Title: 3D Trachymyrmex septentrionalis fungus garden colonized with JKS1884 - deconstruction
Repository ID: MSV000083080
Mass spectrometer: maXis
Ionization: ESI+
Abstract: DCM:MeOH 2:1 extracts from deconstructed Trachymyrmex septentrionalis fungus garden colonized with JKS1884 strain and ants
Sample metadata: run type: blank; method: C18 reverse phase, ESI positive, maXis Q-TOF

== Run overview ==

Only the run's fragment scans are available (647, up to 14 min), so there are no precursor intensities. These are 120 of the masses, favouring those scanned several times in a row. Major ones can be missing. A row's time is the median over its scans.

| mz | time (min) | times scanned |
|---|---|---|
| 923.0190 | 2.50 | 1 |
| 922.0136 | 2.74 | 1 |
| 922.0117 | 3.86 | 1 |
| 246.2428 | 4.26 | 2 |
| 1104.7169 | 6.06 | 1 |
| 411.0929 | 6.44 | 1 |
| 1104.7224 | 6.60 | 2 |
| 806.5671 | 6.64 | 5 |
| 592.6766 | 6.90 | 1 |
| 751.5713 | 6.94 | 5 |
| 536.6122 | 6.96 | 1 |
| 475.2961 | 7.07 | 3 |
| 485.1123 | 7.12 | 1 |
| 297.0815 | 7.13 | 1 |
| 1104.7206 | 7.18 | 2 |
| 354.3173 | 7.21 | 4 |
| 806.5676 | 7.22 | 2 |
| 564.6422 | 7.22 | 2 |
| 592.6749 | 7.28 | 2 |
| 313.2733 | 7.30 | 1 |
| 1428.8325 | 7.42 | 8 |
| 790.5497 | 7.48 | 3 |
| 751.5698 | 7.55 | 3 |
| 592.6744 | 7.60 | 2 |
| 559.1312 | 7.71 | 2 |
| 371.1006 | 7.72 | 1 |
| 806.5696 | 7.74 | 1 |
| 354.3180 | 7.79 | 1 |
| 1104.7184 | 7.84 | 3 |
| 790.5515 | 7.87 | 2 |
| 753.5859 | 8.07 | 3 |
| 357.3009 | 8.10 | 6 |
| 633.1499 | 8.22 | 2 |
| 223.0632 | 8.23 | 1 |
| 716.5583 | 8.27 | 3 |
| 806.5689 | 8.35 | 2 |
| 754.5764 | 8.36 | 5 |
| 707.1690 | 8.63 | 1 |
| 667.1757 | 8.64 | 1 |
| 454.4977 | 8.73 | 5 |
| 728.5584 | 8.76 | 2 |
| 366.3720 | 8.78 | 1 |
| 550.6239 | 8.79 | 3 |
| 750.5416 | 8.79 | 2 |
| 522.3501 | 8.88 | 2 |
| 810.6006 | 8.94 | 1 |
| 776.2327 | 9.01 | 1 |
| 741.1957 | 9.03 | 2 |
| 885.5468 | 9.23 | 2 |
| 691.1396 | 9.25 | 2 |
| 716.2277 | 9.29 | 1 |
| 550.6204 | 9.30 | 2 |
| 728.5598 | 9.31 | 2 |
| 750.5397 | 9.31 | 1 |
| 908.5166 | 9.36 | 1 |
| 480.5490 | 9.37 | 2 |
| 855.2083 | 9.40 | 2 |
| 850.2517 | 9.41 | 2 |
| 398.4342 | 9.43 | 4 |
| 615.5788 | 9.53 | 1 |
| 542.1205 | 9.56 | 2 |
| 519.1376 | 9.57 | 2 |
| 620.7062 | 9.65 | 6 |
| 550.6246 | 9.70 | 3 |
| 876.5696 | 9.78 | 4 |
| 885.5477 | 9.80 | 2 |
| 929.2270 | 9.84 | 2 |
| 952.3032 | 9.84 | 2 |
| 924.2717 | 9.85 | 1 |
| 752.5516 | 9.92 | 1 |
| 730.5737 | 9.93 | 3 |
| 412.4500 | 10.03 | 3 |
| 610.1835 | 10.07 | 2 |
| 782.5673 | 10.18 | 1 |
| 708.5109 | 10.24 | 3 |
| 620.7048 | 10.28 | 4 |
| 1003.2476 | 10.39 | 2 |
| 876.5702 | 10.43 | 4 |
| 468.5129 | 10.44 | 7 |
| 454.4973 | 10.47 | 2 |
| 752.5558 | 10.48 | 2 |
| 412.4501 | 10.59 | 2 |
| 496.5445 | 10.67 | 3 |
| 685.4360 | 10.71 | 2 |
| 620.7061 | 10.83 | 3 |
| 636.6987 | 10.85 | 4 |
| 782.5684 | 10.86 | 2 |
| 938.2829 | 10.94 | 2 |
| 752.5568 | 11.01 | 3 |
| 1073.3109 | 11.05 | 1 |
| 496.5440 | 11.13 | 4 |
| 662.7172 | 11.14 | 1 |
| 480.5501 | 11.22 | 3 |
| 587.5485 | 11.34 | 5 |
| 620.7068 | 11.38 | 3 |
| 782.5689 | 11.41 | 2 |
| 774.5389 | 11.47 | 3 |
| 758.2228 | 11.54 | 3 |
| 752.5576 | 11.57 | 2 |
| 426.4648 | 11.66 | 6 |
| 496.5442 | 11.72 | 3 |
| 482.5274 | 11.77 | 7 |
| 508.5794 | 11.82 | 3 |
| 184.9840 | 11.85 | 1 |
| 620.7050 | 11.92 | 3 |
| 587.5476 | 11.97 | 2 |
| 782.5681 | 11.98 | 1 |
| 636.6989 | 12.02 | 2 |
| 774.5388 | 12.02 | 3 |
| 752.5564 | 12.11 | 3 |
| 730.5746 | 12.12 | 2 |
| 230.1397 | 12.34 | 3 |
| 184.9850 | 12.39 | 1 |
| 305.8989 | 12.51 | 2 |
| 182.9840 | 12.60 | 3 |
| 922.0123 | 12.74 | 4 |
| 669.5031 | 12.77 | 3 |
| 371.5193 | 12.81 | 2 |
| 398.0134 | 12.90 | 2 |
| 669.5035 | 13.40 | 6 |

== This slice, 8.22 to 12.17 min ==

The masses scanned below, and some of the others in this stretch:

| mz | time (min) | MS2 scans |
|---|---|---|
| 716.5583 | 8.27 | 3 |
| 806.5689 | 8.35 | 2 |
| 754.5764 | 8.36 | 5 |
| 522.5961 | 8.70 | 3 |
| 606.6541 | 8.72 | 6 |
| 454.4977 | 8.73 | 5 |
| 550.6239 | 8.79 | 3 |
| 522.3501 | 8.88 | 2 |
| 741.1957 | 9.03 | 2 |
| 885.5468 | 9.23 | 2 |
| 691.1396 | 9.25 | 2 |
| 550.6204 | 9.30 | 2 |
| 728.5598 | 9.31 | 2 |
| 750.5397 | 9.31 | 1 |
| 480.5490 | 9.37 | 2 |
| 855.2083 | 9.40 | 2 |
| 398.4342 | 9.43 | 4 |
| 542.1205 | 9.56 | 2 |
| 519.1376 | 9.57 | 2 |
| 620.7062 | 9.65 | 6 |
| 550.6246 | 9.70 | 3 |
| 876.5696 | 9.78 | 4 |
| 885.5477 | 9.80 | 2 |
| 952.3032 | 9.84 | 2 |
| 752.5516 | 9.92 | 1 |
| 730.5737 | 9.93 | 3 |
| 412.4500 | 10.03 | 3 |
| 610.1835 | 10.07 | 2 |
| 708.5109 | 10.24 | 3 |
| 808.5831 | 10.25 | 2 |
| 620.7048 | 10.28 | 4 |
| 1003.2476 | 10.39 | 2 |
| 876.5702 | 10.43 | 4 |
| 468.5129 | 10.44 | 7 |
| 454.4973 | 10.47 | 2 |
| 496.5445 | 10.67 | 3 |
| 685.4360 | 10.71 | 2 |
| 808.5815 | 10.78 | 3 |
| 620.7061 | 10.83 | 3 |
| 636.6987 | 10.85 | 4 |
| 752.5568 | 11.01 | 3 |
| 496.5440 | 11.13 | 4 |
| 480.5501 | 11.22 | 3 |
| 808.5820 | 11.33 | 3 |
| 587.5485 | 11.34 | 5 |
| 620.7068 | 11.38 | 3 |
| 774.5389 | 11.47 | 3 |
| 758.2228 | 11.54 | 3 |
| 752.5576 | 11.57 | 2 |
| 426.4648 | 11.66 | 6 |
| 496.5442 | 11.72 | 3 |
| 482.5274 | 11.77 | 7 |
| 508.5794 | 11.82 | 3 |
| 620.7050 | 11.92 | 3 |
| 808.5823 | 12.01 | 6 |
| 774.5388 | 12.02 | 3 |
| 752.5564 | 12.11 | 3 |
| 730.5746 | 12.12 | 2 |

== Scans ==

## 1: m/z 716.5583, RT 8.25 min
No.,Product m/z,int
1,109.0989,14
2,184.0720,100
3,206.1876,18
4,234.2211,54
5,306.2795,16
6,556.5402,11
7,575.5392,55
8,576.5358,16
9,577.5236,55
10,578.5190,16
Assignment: Tentative composition C40H79NO7P+.
Fragment ions: 234.2211 C16H28N+ | 306.2795 C20H36NO+ | 575.5392 C38H71O3+ | 576.5358 C37H70NO3+

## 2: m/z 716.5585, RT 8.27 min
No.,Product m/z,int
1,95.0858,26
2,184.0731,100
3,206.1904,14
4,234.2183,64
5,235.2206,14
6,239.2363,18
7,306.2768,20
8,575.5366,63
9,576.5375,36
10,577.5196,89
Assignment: Tentative composition C40H79NO7P+. Class: Glycerophospholipids.
Fragment ions: 95.0858 C7H11+ | 184.0731 C5H15NO4P+ | 206.1904 C14H24N+ | 239.2363 C16H31O+ | 576.5375 C37H70NO3+ | 577.5196 C37H69O4+

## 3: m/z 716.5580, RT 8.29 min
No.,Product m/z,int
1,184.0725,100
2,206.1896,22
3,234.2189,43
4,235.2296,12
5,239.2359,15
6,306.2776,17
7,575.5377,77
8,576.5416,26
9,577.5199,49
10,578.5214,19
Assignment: Tentative composition C40H79NO7P+. Class: Glycerophospholipids.
Fragment ions: 206.1896 C14H24N+ | 575.5377 C38H71O3+ | 577.5199 C37H69O4+

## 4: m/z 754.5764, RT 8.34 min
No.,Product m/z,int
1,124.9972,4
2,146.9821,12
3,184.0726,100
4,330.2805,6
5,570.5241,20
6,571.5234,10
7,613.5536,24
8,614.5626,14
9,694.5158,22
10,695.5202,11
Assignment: Tentative composition C43H81NO7P+.
Fragment ions: 184.0726 C5H15NO4P+ | 330.2805 C22H36NO+ | 570.5241 C38H68NO2+ | 613.5536 C41H73O3+ | 614.5626 C37H77NO3P+ | 694.5158 C40H73NO6P+ loss of C3H8O

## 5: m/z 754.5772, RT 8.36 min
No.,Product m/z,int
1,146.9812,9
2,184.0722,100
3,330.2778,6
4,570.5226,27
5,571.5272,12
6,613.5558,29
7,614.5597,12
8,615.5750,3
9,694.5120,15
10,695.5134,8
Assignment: Tentative composition C43H81NO7P+.

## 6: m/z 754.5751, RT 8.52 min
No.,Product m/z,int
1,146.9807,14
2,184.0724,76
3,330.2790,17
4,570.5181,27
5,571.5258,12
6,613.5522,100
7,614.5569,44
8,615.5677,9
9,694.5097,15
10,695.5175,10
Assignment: Tentative composition C43H81NO7P+.
Fragment ions: 330.2790 C22H36NO+ | 571.5258 C42H67+

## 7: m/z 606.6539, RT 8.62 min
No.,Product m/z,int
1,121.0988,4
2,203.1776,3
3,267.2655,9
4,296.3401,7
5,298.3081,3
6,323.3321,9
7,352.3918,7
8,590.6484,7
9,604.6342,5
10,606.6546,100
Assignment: Unknown.

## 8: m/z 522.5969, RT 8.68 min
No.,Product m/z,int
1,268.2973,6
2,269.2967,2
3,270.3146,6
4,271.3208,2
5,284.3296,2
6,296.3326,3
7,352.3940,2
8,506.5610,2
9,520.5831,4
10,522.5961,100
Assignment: Composition C36H76N+; not identified further.

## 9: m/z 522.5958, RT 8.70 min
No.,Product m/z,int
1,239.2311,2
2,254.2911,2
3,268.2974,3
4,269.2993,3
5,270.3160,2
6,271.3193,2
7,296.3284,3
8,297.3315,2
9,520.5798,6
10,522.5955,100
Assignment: Composition C36H76N+; not identified further.

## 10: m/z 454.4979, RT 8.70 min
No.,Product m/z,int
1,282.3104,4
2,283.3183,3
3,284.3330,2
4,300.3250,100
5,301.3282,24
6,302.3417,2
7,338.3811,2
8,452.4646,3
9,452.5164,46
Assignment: Tentative composition C30H64NO+.
Fragment ions: 300.3250 C19H42NO+

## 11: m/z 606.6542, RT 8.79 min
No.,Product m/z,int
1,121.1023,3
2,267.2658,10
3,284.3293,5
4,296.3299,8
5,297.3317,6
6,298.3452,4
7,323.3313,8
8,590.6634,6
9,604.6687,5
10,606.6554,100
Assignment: Low-mass fragments fit 121.1023 C9H13+.

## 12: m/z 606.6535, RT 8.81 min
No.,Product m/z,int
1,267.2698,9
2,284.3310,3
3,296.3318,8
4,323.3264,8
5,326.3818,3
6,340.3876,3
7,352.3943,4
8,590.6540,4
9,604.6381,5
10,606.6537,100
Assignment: Tentative composition C41H84NO+.

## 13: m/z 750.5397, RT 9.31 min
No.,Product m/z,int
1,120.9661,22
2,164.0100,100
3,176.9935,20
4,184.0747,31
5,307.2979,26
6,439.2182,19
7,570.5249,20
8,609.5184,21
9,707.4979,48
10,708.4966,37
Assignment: Tentative composition C41H78NNaO7P+.
Fragment ions: 176.9935 C3H7NaO5P+ | 307.2979 C19H40NaO+ | 707.4979 C39H73NaO7P+ loss of C2H5N | 708.4966 C38H72NNaO7P+ loss of C3H6

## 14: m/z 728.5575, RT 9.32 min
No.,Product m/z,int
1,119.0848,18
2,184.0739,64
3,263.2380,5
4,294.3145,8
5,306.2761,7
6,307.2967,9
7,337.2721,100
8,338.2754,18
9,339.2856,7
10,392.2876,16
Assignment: Composition C41H79NO7P+; not identified further. This scan alone may not settle the call.

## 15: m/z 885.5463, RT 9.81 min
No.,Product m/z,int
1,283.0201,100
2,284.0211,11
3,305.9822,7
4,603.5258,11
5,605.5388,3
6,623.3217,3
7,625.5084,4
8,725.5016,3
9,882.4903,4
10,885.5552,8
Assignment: Likely formula C45H83O13P ([M+Na]+, ion C45H83NaO13P+). Class: Glycerophospholipids. This scan alone may not settle the call.
Fragment ions: 283.0201 C6H13NaO9P+ | 885.5552 C45H83NaO13P+ precursor

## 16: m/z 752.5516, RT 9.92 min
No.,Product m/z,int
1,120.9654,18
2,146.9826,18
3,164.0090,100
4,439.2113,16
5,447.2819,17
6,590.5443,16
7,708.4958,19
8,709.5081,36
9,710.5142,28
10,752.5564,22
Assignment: Tentative composition C41H80NNaO7P+.
Fragment ions: 146.9826 C2H5NaO4P+ | 164.0090 C2H8NNaO4P+ | 708.4958 C38H72NNaO7P+ loss of C3H8 | 710.5142 C38H74NNaO7P+ loss of C3H6 | 752.5564 C41H80NNaO7P+ precursor

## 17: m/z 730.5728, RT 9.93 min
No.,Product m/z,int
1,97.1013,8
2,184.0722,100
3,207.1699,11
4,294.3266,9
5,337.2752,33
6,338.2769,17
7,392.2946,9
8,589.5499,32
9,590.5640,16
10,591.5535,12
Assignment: Composition C41H81NO7P+; not identified further.

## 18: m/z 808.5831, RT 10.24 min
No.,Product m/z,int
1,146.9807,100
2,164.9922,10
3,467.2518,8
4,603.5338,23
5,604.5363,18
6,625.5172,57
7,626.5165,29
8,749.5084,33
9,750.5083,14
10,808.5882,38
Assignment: Composition C44H84NNaO8P+; not identified further.
Fragment ions: 164.9922 C2H7NaO5P+ | 467.2518 C23H41NaO6P+ | 749.5084 C41H75NaO8P+ loss of C3H9N | 750.5083 C40H74NNaO8P+ loss of C4H10 | 808.5882 C44H84NNaO8P+ precursor

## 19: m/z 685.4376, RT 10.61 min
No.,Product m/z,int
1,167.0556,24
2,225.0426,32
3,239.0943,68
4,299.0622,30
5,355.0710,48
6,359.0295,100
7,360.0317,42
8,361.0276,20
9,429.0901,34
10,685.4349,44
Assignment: Likely siloxane background ion.

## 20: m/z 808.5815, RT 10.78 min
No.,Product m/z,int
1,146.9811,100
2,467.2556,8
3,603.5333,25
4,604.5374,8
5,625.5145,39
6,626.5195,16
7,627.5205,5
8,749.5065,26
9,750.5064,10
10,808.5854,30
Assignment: Composition C44H84NNaO8P+; not identified further. Class: Glycerophospholipids.
Fragment ions: 146.9811 C2H5NaO4P+ | 467.2556 C23H41NaO6P+ | 749.5065 C41H75NaO8P+ loss of C3H9N | 750.5064 C40H74NNaO8P+ loss of C4H10 | 808.5854 C44H84NNaO8P+ precursor

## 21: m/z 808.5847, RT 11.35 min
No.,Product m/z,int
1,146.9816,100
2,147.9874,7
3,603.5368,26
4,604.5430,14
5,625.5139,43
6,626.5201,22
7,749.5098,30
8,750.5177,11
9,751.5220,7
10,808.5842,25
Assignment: Composition C44H84NNaO8P+; not identified further.
Fragment ions: 146.9816 C2H5NaO4P+ | 749.5098 C41H75NaO8P+ loss of C3H9N | 750.5177 C41H76NaO8P+• | 751.5220 C41H77NaO8P+ loss of C3H7N | 808.5842 C44H84NNaO8P+ precursor

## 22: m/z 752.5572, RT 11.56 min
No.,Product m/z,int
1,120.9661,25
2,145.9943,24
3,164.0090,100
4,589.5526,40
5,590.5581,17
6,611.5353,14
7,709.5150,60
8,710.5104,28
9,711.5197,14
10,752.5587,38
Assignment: Likely formula C41H80NO7P ([M+Na]+, ion C41H80NNaO7P+). Class: Glycerophospholipids.
Fragment ions: 164.0090 C2H8NNaO4P+ | 589.5526 C37H74NaO3+ | 611.5353 C39H72NaO3+ | 709.5150 C39H75NaO7P+ loss of C2H5N | 710.5104 C38H74NNaO7P+ loss of C3H6 | 752.5587 C41H80NNaO7P+ precursor

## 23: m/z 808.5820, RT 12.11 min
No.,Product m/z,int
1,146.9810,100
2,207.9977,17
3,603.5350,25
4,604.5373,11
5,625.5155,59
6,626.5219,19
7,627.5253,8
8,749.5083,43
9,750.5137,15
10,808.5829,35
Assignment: Composition C44H84NNaO8P+; not identified further. Class: Glycerophospholipids.
Fragment ions: 207.9977 C3H8NNaO6P+ | 749.5083 C41H75NaO8P+ loss of C3H9N | 808.5829 C44H84NNaO8P+ precursor

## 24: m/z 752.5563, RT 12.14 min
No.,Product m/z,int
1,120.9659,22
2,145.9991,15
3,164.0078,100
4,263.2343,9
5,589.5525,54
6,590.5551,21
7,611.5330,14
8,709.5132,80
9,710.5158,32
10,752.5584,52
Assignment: Likely formula C41H80NO7P ([M+Na]+, ion C41H80NNaO7P+).
Fragment ions: 164.0078 C2H8NNaO4P+ | 263.2343 C16H32NaO+ | 589.5525 C37H74NaO3+ | 709.5132 C39H75NaO7P+ loss of C2H5N | 752.5584 C41H80NNaO7P+ precursor

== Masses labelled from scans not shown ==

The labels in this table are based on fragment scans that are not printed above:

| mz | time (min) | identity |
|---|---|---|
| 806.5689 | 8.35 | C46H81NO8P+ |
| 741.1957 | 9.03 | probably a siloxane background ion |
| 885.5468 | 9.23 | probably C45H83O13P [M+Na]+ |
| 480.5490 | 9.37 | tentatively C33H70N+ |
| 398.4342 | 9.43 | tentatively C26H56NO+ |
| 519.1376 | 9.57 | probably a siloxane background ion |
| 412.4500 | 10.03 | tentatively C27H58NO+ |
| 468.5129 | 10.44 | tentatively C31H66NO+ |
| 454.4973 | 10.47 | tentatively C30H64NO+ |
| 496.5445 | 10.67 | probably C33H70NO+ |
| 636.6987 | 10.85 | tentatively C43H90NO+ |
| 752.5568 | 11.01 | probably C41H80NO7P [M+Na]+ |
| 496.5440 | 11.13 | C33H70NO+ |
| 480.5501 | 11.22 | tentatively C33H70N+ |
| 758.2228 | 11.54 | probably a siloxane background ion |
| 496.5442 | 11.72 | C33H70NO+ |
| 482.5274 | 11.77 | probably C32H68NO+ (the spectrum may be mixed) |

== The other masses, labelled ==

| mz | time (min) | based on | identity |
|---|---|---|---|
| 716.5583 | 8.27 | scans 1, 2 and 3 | tentatively C40H79NO7P+ |
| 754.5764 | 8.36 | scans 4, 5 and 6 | tentatively C43H81NO7P+ |
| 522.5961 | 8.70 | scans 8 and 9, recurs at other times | probably C36H76N+ (perhaps background, or a peak's tail) |
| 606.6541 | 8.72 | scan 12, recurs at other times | tentatively C41H84NO+ (perhaps background, or a peak's tail) |
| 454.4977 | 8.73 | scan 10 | tentatively C30H64NO+ |
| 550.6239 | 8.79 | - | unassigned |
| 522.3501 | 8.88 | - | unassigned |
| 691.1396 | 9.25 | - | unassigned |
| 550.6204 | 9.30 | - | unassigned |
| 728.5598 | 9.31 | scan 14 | probably C41H79NO7P+ |
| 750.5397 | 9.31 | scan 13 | tentatively C41H78NNaO7P+ |
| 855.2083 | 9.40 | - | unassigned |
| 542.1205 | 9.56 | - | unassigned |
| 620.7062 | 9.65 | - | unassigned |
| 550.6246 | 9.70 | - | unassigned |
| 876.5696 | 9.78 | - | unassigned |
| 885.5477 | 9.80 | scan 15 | probably C45H83O13P [M+Na]+ |
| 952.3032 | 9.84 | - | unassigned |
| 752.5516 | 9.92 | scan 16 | tentatively C41H80NNaO7P+ |
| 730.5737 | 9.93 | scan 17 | probably C41H81NO7P+ |
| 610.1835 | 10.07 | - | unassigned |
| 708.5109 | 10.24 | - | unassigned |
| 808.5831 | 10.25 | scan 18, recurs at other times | C44H84NNaO8P+ (perhaps background, or a peak's tail) |
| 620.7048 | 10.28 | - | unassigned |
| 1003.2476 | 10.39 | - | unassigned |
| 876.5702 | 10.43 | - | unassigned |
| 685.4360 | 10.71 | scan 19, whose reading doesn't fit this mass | unassigned |
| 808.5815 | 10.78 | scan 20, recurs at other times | C44H84NNaO8P+ (perhaps background, or a peak's tail) |
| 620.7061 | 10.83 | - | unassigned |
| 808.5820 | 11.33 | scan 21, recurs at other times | C44H84NNaO8P+ (perhaps background, or a peak's tail) |
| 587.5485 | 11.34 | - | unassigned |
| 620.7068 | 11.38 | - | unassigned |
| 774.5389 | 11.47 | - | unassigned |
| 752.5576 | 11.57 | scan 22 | probably C41H80NO7P [M+Na]+ |
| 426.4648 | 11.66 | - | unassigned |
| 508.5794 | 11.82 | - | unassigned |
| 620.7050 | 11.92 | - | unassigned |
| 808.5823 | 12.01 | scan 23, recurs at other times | C44H84NNaO8P+ (perhaps background, or a peak's tail) |
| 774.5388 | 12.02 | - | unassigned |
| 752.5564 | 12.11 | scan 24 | probably C41H80NO7P [M+Na]+ |
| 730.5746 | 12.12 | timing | probably [M+H]+ of the molecule that gives 752.5564 (C41H80NO7P) |

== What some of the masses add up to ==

- At 12.11 min, 2 masses probably come from one molecule, C41H80NO7P: 752.5564 [M+Na]+ and 730.5746 [M+H]+.